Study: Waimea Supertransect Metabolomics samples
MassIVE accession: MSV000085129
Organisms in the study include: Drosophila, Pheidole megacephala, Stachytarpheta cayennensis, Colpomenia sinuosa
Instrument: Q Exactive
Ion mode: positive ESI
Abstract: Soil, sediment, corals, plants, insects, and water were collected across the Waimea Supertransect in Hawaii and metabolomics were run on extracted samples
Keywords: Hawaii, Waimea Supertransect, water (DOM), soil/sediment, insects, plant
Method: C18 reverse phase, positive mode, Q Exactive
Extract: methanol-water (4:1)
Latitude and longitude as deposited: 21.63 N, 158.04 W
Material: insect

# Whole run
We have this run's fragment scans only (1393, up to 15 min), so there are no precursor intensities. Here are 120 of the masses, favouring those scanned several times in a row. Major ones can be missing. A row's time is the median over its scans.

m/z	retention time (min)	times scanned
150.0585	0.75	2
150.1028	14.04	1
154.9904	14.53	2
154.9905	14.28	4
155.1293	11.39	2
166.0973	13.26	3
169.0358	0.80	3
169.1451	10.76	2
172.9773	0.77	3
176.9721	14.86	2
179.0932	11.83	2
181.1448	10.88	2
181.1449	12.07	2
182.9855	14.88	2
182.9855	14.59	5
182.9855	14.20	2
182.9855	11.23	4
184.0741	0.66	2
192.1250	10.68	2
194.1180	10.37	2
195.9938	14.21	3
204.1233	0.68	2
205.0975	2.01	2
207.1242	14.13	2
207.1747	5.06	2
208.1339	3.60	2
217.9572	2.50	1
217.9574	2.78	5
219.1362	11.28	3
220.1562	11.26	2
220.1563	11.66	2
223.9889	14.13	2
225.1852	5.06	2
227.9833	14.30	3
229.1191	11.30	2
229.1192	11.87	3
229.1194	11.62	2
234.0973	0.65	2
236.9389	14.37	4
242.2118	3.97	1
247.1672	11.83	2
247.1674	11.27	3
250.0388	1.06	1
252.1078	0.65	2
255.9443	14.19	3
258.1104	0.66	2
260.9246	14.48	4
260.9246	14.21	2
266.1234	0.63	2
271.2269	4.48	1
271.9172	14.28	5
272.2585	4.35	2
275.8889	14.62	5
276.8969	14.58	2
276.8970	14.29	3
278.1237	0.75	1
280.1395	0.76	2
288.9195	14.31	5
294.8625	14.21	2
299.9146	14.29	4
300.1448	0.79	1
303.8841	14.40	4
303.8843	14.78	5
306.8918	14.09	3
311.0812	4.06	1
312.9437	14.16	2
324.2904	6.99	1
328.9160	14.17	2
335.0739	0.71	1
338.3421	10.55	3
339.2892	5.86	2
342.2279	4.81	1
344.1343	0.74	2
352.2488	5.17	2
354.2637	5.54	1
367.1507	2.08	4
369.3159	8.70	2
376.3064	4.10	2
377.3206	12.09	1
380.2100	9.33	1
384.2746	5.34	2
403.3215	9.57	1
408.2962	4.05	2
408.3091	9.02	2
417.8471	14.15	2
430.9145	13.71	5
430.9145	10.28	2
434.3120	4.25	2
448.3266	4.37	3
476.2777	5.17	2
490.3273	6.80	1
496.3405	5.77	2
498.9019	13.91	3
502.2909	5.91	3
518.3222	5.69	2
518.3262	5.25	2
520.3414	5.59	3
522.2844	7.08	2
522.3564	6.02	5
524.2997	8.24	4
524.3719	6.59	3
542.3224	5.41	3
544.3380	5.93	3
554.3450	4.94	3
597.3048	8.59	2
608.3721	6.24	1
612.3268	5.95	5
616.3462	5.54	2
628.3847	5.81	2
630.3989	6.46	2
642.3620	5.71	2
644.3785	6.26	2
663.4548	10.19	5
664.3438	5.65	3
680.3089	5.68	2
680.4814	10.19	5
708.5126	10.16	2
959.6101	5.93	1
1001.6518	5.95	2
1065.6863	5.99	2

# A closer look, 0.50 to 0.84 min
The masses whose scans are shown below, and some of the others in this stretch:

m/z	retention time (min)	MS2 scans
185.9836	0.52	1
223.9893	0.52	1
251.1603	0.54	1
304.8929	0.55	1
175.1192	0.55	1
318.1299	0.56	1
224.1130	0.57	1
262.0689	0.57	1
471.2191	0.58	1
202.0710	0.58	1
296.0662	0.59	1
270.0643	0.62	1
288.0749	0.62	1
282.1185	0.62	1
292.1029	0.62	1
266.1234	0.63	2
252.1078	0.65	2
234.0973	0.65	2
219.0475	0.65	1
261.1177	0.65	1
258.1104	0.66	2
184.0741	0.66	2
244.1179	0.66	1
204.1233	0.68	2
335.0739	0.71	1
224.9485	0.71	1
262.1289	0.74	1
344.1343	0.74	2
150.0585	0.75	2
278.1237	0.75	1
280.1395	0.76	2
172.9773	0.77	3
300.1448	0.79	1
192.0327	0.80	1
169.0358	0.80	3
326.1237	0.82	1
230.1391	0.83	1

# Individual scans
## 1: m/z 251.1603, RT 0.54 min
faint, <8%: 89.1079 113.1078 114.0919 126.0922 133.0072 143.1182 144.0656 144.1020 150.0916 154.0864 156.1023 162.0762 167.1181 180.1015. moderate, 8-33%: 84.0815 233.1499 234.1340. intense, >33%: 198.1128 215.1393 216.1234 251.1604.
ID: C10H23N2O5+; most likely C10H22N2O5 as [M+H]+. No structure assigned. Confidence 0.95.
Chance of each structure for C10H22N2O5 [M+H]+:
- 0.10 NCCCCNCC(=O)C(O)C(O)C(O)CO (in silico)
- 0.06 NCCCCNCC1(O)OCC(O)C(O)C1O (in silico)
- 0.04 NCCCCNC(C=O)C(O)C(O)C(O)CO (in silico)
- 0.80 something else
Peak formulas, by exact mass:
- 84.0815 C5H10N+
- 89.1079 C4H13N2+
- 154.0864 C8H12NO2+
- 162.0762 C6H12NO4+
- 198.1128 C10H16NO3+
- 215.1393 C10H19N2O3+
- 216.1234 C10H18NO4+
- 233.1499 C10H21N2O4+
- 234.1340 C10H20NO5+
- 251.1604 C10H23N2O5+ (precursor)

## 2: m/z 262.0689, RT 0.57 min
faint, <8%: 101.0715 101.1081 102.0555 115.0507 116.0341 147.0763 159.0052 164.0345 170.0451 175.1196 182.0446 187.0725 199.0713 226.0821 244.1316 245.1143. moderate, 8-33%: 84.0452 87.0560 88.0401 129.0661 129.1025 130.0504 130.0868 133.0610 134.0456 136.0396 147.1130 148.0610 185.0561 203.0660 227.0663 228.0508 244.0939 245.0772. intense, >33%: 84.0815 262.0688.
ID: Composition C8H17KNO6+; not identified further. This ion alone may not settle the call.

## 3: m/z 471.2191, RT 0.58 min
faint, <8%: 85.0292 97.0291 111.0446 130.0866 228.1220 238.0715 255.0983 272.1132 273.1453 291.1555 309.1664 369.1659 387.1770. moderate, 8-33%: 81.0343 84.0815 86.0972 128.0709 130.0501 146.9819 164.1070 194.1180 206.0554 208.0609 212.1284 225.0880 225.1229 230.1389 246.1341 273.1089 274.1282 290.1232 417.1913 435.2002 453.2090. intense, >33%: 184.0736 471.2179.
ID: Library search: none. No formula scored well. Neutral losses: H2O to 453.2090, 2 H2O to 435.2002. Fragments with one fitting formula: 130.0501 C5H8NO3+, 111.0446 C6H7O2+, 97.0291 C5H5O2+, 86.0972 C5H12N+, 85.0292 C4H5O2+, 84.0815 C5H10N+, 81.0343 C5H5O+. Commonly read as 84.0815 (lysine or pipecolate immonium), though other structures fit.

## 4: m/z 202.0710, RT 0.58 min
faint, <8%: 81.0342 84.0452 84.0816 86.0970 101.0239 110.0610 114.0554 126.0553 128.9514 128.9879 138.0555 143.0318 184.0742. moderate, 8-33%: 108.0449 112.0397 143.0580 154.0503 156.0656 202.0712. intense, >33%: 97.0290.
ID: Composition C8H12NO5+; not identified further. Confidence 0.98.
Peak formulas, by exact mass:
- 81.0342 C5H5O+
- 84.0452 C4H6NO+
- 97.0290 C5H5O2+
- 108.0449 C6H6NO+
- 112.0397 C5H6NO2+
- 126.0553 C6H8NO2+
- 138.0555 C7H8NO2+
- 154.0503 C7H8NO3+
- 156.0656 C7H10NO3+
- 202.0712 C8H12NO5+ (precursor)

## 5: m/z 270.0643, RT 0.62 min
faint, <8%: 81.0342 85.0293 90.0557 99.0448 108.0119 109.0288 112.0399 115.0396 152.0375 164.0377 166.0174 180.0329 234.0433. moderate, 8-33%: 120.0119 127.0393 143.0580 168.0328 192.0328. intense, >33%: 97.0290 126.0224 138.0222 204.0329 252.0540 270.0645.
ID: Composition C8H16NO7S+; not identified further. Confidence 1.00. Likely class: Organic sulfonic acids and derivatives.
Peak formulas, by exact mass:
- 81.0342 C5H5O+
- 97.0290 C5H5O2+
- 108.0119 C2H6NO2S+
- 112.0399 C5H6NO2+
- 120.0119 C3H6NO2S+
- 126.0224 C2H8NO3S+
- 127.0393 C6H7O3+
- 138.0222 C3H8NO3S+
- 164.0377 C5H10NO3S+
- 168.0328 C4H10NO4S+
- 180.0329 C5H10NO4S+
- 192.0328 C6H10NO4S+
- 204.0329 C7H10NO4S+
- 234.0433 C8H12NO5S+
- 252.0540 C8H14NO6S+
- 270.0645 C8H16NO7S+ (precursor)

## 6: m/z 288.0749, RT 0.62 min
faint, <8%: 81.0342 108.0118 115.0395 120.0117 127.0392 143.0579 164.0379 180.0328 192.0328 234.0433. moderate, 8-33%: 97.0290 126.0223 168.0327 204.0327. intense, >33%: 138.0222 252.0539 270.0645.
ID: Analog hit: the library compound | O=S(=O)(O)CCNCC(O)C(O)C(O)CO | [M+H]+ | delta +27.9949 | +CO. So [M+H]+ of C8H17NO8S. The scaffold is a hypothesis.
Peak formulas, by exact mass:
- 81.0342 C5H5O+
- 97.0290 C5H5O2+
- 108.0118 C2H6NO2S+
- 120.0117 C3H6NO2S+
- 126.0223 C2H8NO3S+
- 127.0392 C6H7O3+
- 138.0222 C3H8NO3S+
- 164.0379 C5H10NO3S+
- 168.0327 C4H10NO4S+
- 180.0328 C5H10NO4S+
- 192.0328 C6H10NO4S+
- 204.0327 C7H10NO4S+
- 234.0433 C8H12NO5S+
- 252.0539 C8H14NO6S+
- 270.0645 C8H16NO7S+

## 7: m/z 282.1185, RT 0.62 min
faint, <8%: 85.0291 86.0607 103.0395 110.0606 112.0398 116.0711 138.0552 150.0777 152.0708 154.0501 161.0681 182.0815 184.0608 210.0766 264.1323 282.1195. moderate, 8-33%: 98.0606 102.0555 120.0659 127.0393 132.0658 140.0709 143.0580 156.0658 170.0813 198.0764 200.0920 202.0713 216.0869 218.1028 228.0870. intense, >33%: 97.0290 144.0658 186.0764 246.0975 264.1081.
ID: C10H20NO8+; most likely C10H19NO8 as [M+H]+. No structure assigned. Confidence 1.00.
Chance of each structure for C10H19NO8 [M+H]+:
- 0.09 CC(O)C(NCC1(O)OCC(O)C(O)C1O)C(=O)O
- 0.06 CC(O)C(NCC(=O)C(O)C(O)C(O)CO)C(=O)O
- 0.06 CC(O)C(NC(C=O)C(O)C(O)C(O)CO)C(=O)O (in silico)
- 0.04 N-(1-Deoxy-1-fructosyl)threonine, CC(O)C(NCC1(O)OC(CO)C(O)C1O)C(=O)O
- 0.75 something else
Peak formulas, by exact mass:
- 85.0291 C4H5O2+
- 86.0607 C4H8NO+
- 97.0290 C5H5O2+
- 98.0606 C5H8NO+
- 102.0555 C4H8NO2+
- 110.0606 C6H8NO+
- 112.0398 C5H6NO2+
- 116.0711 C5H10NO2+
- 120.0659 C4H10NO3+
- 127.0393 C6H7O3+
- 132.0658 C5H10NO3+
- 138.0552 C7H8NO2+
- 140.0709 C7H10NO2+
- 144.0658 C6H10NO3+
- 150.0777 C5H12NO4+
- 152.0708 C8H10NO2+
- 154.0501 C7H8NO3+
- 156.0658 C7H10NO3+
- 170.0813 C8H12NO3+
- 182.0815 C9H12NO3+
- 184.0608 C8H10NO4+
- 186.0764 C8H12NO4+
- 198.0764 C9H12NO4+
- 200.0920 C9H14NO4+
- 202.0713 C8H12NO5+
- 210.0766 C10H12NO4+
- 216.0869 C9H14NO5+
- 218.1028 C9H16NO5+
- 228.0870 C10H14NO5+
- 246.0975 C10H16NO6+
- 264.1081 C10H18NO7+
- 282.1195 C10H20NO8+ (precursor)

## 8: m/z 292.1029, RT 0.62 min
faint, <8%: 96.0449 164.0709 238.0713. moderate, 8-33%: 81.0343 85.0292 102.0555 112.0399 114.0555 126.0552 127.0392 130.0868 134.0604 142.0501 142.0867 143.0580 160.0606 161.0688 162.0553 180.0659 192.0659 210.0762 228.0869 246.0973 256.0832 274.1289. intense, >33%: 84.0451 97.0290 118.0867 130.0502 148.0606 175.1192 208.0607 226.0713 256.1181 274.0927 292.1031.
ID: Composition C11H18NO8+; not identified further. Confidence 1.00. Likely class: Carboxylic acids and derivatives.
Peak formulas, by exact mass:
- 81.0343 C5H5O+
- 84.0451 C4H6NO+
- 85.0292 C4H5O2+
- 96.0449 C5H6NO+
- 97.0290 C5H5O2+
- 102.0555 C4H8NO2+
- 112.0399 C5H6NO2+
- 114.0555 C5H8NO2+
- 118.0867 C5H12NO2+
- 126.0552 C6H8NO2+
- 127.0392 C6H7O3+
- 130.0502 C5H8NO3+
- 130.0868 C6H12NO2+
- 134.0604 C8H8NO+
- 142.0501 C6H8NO3+
- 142.0867 C7H12NO2+
- 148.0606 C5H10NO4+
- 160.0606 C6H10NO4+
- 162.0553 C9H8NO2+
- 164.0709 C9H10NO2+
- 180.0659 C9H10NO3+
- 192.0659 C10H10NO3+
- 208.0607 C10H10NO4+
- 210.0762 C10H12NO4+
- 226.0713 C10H12NO5+
- 228.0869 C10H14NO5+
- 238.0713 C11H12NO5+
- 246.0973 C10H16NO6+
- 256.0832 C11H14NO6+
- 274.0927 C11H16NO7+
- 292.1031 C11H18NO8+ (precursor)

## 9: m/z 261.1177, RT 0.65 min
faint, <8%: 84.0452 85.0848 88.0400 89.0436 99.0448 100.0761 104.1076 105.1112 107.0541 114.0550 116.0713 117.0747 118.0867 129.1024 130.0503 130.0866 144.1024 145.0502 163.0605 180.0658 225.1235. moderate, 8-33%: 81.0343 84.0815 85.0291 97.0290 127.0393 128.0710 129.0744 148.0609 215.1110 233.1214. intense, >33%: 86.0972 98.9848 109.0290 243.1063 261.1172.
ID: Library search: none. No formula scored well. Fragments with one fitting formula: 99.0448 C5H7O2+, 97.0290 C5H5O2+, 88.0400 C3H6NO2+, 85.0291 C4H5O2+, 81.0343 C5H5O+.

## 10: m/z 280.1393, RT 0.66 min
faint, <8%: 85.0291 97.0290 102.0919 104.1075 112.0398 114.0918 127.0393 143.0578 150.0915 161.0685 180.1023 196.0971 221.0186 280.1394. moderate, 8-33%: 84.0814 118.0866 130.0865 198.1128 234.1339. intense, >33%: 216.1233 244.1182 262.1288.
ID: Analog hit: a known compound | CC(C)CC(NC(C=O)C(O)C(O)C(O)CO)C(=O)O | [M+H]+ | delta -14.0157 | -CH2. Ion C11H22NO7+, neutral C11H21NO7. The formula is firmer than the structure.
Peak formulas, by exact mass:
- 85.0291 C4H5O2+
- 97.0290 C5H5O2+
- 114.0918 C6H12NO+
- 118.0866 C5H12NO2+
- 127.0393 C6H7O3+
- 150.0915 C9H12NO+
- 180.1023 C10H14NO2+
- 196.0971 C10H14NO3+
- 198.1128 C10H16NO3+
- 216.1233 C10H18NO4+
- 234.1339 C10H20NO5+
- 244.1182 C11H18NO5+
- 262.1288 C11H20NO6+
- 280.1394 C11H22NO7+ (precursor)

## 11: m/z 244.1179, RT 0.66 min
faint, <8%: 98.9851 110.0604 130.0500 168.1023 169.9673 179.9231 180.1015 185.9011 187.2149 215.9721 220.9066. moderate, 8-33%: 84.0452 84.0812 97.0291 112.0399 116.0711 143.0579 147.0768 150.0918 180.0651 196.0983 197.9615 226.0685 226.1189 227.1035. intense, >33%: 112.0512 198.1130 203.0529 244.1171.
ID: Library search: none. No formula scored well. Neutral losses: CH2O2 to 198.1130. Fragments with one fitting formula: 130.0500 C5H8NO3+, 116.0711 C5H10NO2+, 112.0512 C4H6N3O+, 112.0399 C5H6NO2+, 97.0291 C5H5O2+, 84.0812 C5H10N+, 84.0452 C4H6NO+. Commonly read as 84.0452 (glutamate or glutamine fragment), though other structures fit.

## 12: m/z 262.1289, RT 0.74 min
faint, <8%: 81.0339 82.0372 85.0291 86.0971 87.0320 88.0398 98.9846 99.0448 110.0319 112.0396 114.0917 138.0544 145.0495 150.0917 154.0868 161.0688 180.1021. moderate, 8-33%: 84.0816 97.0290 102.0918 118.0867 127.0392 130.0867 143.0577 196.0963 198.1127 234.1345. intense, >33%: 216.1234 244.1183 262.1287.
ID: Comes out with scan 10, and together they fit one molecule, C11H21NO7, as [M+H]+ there and [M+H-H2O]+ here. That would make the ion C11H20NO6+.
Chance of each structure for C11H21NO7 [M+H-H2O]+:
- 0.15 N-(1-Deoxy-1-fructosyl)valine, CC(C)C(NCC1(O)OC(CO)C(O)C1O)C(=O)O
- 0.10 CC(C)C(NCC(=O)C(O)C(O)C(O)CO)C(=O)O
- 0.04 N-(1-deoxy-fructopyranos-1-yl)-valine betaine, CC(C)C(NCC1(O)OCC(O)C(O)C1O)C(=O)O
- 0.71 something else
Peak formulas, by exact mass:
- 84.0816 C5H10N+
- 85.0291 C4H5O2+
- 97.0290 C5H5O2+
- 102.0918 C5H12NO+
- 112.0396 C5H6NO2+
- 118.0867 C5H12NO2+
- 127.0392 C6H7O3+
- 130.0867 C6H12NO2+
- 150.0917 C9H12NO+
- 198.1127 C10H16NO3+
- 216.1234 C10H18NO4+
- 234.1345 C10H20NO5+
- 244.1183 C11H18NO5+
- 262.1287 C11H20NO6+ (precursor)

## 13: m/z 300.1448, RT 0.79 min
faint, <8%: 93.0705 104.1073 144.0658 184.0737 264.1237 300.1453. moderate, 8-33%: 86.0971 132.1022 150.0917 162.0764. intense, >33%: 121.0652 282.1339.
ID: C14H22NO6+; most likely C14H21NO6 as [M+H]+. No structure assigned. Confidence 0.98.
Chance of each structure for C14H21NO6 [M+H]+:
- 0.06 Oc1ccc(CCNCC2(O)OCC(O)C(O)C2O)cc1 (in silico)
- 0.05 OCC1OC(O)(CNCCc2ccc(O)cc2)C(O)C1O (in silico)
- 0.89 something else
Peak formulas, by exact mass:
- 86.0971 C5H12N+
- 121.0652 C8H9O+
- 132.1022 C6H14NO2+
- 144.0658 C6H10NO3+
- 150.0917 C9H12NO+
- 162.0764 C6H12NO4+
- 264.1237 C14H18NO4+
- 282.1339 C14H20NO5+
- 300.1453 C14H22NO6+ (precursor)

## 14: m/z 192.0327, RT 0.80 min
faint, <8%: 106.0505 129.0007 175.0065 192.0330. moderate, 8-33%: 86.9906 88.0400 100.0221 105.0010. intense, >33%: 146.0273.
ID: [M+H]+ of C6H9NO4S; best candidate, uncertain: 2-methyl-1,3-thiazolidine-2,4-dicarboxylic acid, CC1(C(=O)O)NC(C(=O)O)CS1. Confidence 0.50. Likely class: Carboxylic acids and derivatives.
Chance of each structure for C6H9NO4S [M+H]+:
- 0.50 2-methyl-1,3-thiazolidine-2,4-dicarboxylic acid, CC1(C(=O)O)NC(C(=O)O)CS1
- 0.08 2-(carboxymethyl)-1,3-thiazolidine-4-carboxylic acid, O=C(O)CC1NC(C(=O)O)CS1
- 0.05 2-methyl-1,3-thiazolidine-2,5-dicarboxylic acid, CC1(C(=O)O)NCC(C(=O)O)S1
- 0.04 thiomorpholine-3,5-dicarboxylic acid, O=C(O)C1CSCC(C(=O)O)N1
- 0.33 something else
Peak formulas, by exact mass:
- 86.9906 C3H3OS+
- 88.0400 C3H6NO2+
- 100.0221 C4H6NS+
- 105.0010 C3H5O2S+
- 146.0273 C5H8NO2S+
- 192.0330 C6H10NO4S+ (precursor)

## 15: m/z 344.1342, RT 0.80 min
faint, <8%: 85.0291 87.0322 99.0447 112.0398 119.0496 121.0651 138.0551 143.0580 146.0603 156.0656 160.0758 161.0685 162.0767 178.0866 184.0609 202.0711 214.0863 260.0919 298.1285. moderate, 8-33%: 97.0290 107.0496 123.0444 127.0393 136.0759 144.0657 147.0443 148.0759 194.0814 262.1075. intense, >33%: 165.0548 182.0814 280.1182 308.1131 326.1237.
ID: C15H22NO8+; most likely C15H21NO8 as [M+H]+. No structure assigned. Confidence 0.99. Likely class: Carboxylic acids and derivatives.
Chance of each structure for C15H21NO8 [M+H]+:
- 0.18 N-(1-deoxy-fructopyranos-1-yl)-tyrosine betaine, O=C(O)C(Cc1ccc(O)cc1)NCC1(O)OCC(O)C(O)C1O
- 0.17 N-Fructosyl tyrosine, O=C(O)C(Cc1ccc(O)cc1)NCC1(O)OC(CO)C(O)C1O
- 0.03 O=C(O)C(Cc1ccc(O)cc1)NCC(=O)C(O)C(O)C(O)CO
- 0.62 something else
Peak formulas, by exact mass:
- 85.0291 C4H5O2+
- 97.0290 C5H5O2+
- 107.0496 C7H7O+
- 119.0496 C8H7O+
- 123.0444 C7H7O2+
- 127.0393 C6H7O3+
- 136.0759 C8H10NO+
- 144.0657 C6H10NO3+
- 147.0443 C9H7O2+
- 148.0759 C9H10NO+
- 160.0758 C10H10NO+
- 165.0548 C9H9O3+
- 182.0814 C9H12NO3+
- 194.0814 C10H12NO3+
- 214.0863 C13H12NO2+
- 260.0919 C14H14NO4+
- 262.1075 C14H16NO4+
- 280.1182 C14H18NO5+
- 298.1285 C14H20NO6+
- 308.1131 C15H18NO6+
- 326.1237 C15H20NO7+

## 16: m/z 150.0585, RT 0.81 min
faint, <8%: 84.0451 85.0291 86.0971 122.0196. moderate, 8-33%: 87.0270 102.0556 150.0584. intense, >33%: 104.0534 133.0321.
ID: Composition C5H12NO2S+; not identified further. Confidence 1.00. Likely class: Carboxylic acids and derivatives.
Peak formulas, by exact mass:
- 86.0971 C5H12N+
- 87.0270 C4H7S+
- 102.0556 C4H8NO2+
- 104.0534 C4H10NS+
- 133.0321 C5H9O2S+
- 150.0584 C5H12NO2S+ (precursor)

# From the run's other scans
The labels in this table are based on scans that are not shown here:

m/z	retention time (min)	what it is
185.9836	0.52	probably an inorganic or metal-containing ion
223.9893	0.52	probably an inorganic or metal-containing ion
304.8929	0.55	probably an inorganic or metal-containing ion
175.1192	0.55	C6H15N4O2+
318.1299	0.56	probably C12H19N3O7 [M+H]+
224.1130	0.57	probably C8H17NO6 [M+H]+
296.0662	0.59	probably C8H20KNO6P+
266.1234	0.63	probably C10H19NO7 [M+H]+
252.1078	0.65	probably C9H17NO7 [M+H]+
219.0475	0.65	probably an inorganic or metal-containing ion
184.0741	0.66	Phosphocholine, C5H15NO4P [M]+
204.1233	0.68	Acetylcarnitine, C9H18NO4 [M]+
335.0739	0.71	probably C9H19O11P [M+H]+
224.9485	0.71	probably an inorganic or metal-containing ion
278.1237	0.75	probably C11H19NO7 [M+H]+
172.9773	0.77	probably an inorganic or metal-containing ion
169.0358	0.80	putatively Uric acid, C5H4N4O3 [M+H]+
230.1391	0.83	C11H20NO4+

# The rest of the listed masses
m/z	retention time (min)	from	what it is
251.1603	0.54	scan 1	probably C10H22N2O5 [M+H]+
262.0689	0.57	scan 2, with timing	probably [M+K]+ of the molecule that gives 224.1130 (C8H17NO6)
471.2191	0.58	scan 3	unknown
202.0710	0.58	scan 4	C8H12NO5+
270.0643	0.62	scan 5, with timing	probably [M+H-H2O]+ of the molecule that gives 288.0749 (C8H17NO8S)
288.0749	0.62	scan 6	probably C8H17NO8S [M+H]+
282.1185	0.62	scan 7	probably C10H19NO8 [M+H]+
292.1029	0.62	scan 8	C11H18NO8+
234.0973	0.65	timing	probably [M+H-H2O]+ of the molecule that gives 252.1078 (C9H17NO7)
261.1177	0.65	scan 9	unknown
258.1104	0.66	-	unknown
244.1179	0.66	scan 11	unknown
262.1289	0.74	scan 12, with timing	probably [M+H-H2O]+ of the molecule that gives 280.1395 (C11H21NO7)
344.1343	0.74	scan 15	probably C15H21NO8 [M+H]+
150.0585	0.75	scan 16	C5H12NO2S+
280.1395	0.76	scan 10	probably C11H21NO7 [M+H]+
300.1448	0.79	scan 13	probably C14H21NO6 [M+H]+
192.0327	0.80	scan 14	tentatively 2-methyl-1,3-thiazolidine-2,4-dicarboxylic acid, C6H9NO4S [M+H]+
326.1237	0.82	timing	probably [M+H-H2O]+ of the molecule that gives 344.1343 (C15H21NO8)

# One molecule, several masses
- At 0.57 min, 2 masses probably come from one molecule, C8H17NO6: 224.1130 [M+H]+ and 262.0689 [M+K]+.
- At 0.62 min, 2 masses probably come from one molecule, C8H17NO8S: 288.0749 [M+H]+ and 270.0643 [M+H-H2O]+.
- At 0.65 min, 2 masses probably come from one molecule, C9H17NO7: 252.1078 [M+H]+ and 234.0973 [M+H-H2O]+.
- At 0.74 min, 2 masses probably come from one molecule, C15H21NO8: 344.1343 [M+H]+ and 326.1237 [M+H-H2O]+.
- At 0.76 min, 2 masses probably come from one molecule, C11H21NO7: 280.1395 [M+H]+ and 262.1289 [M+H-H2O]+.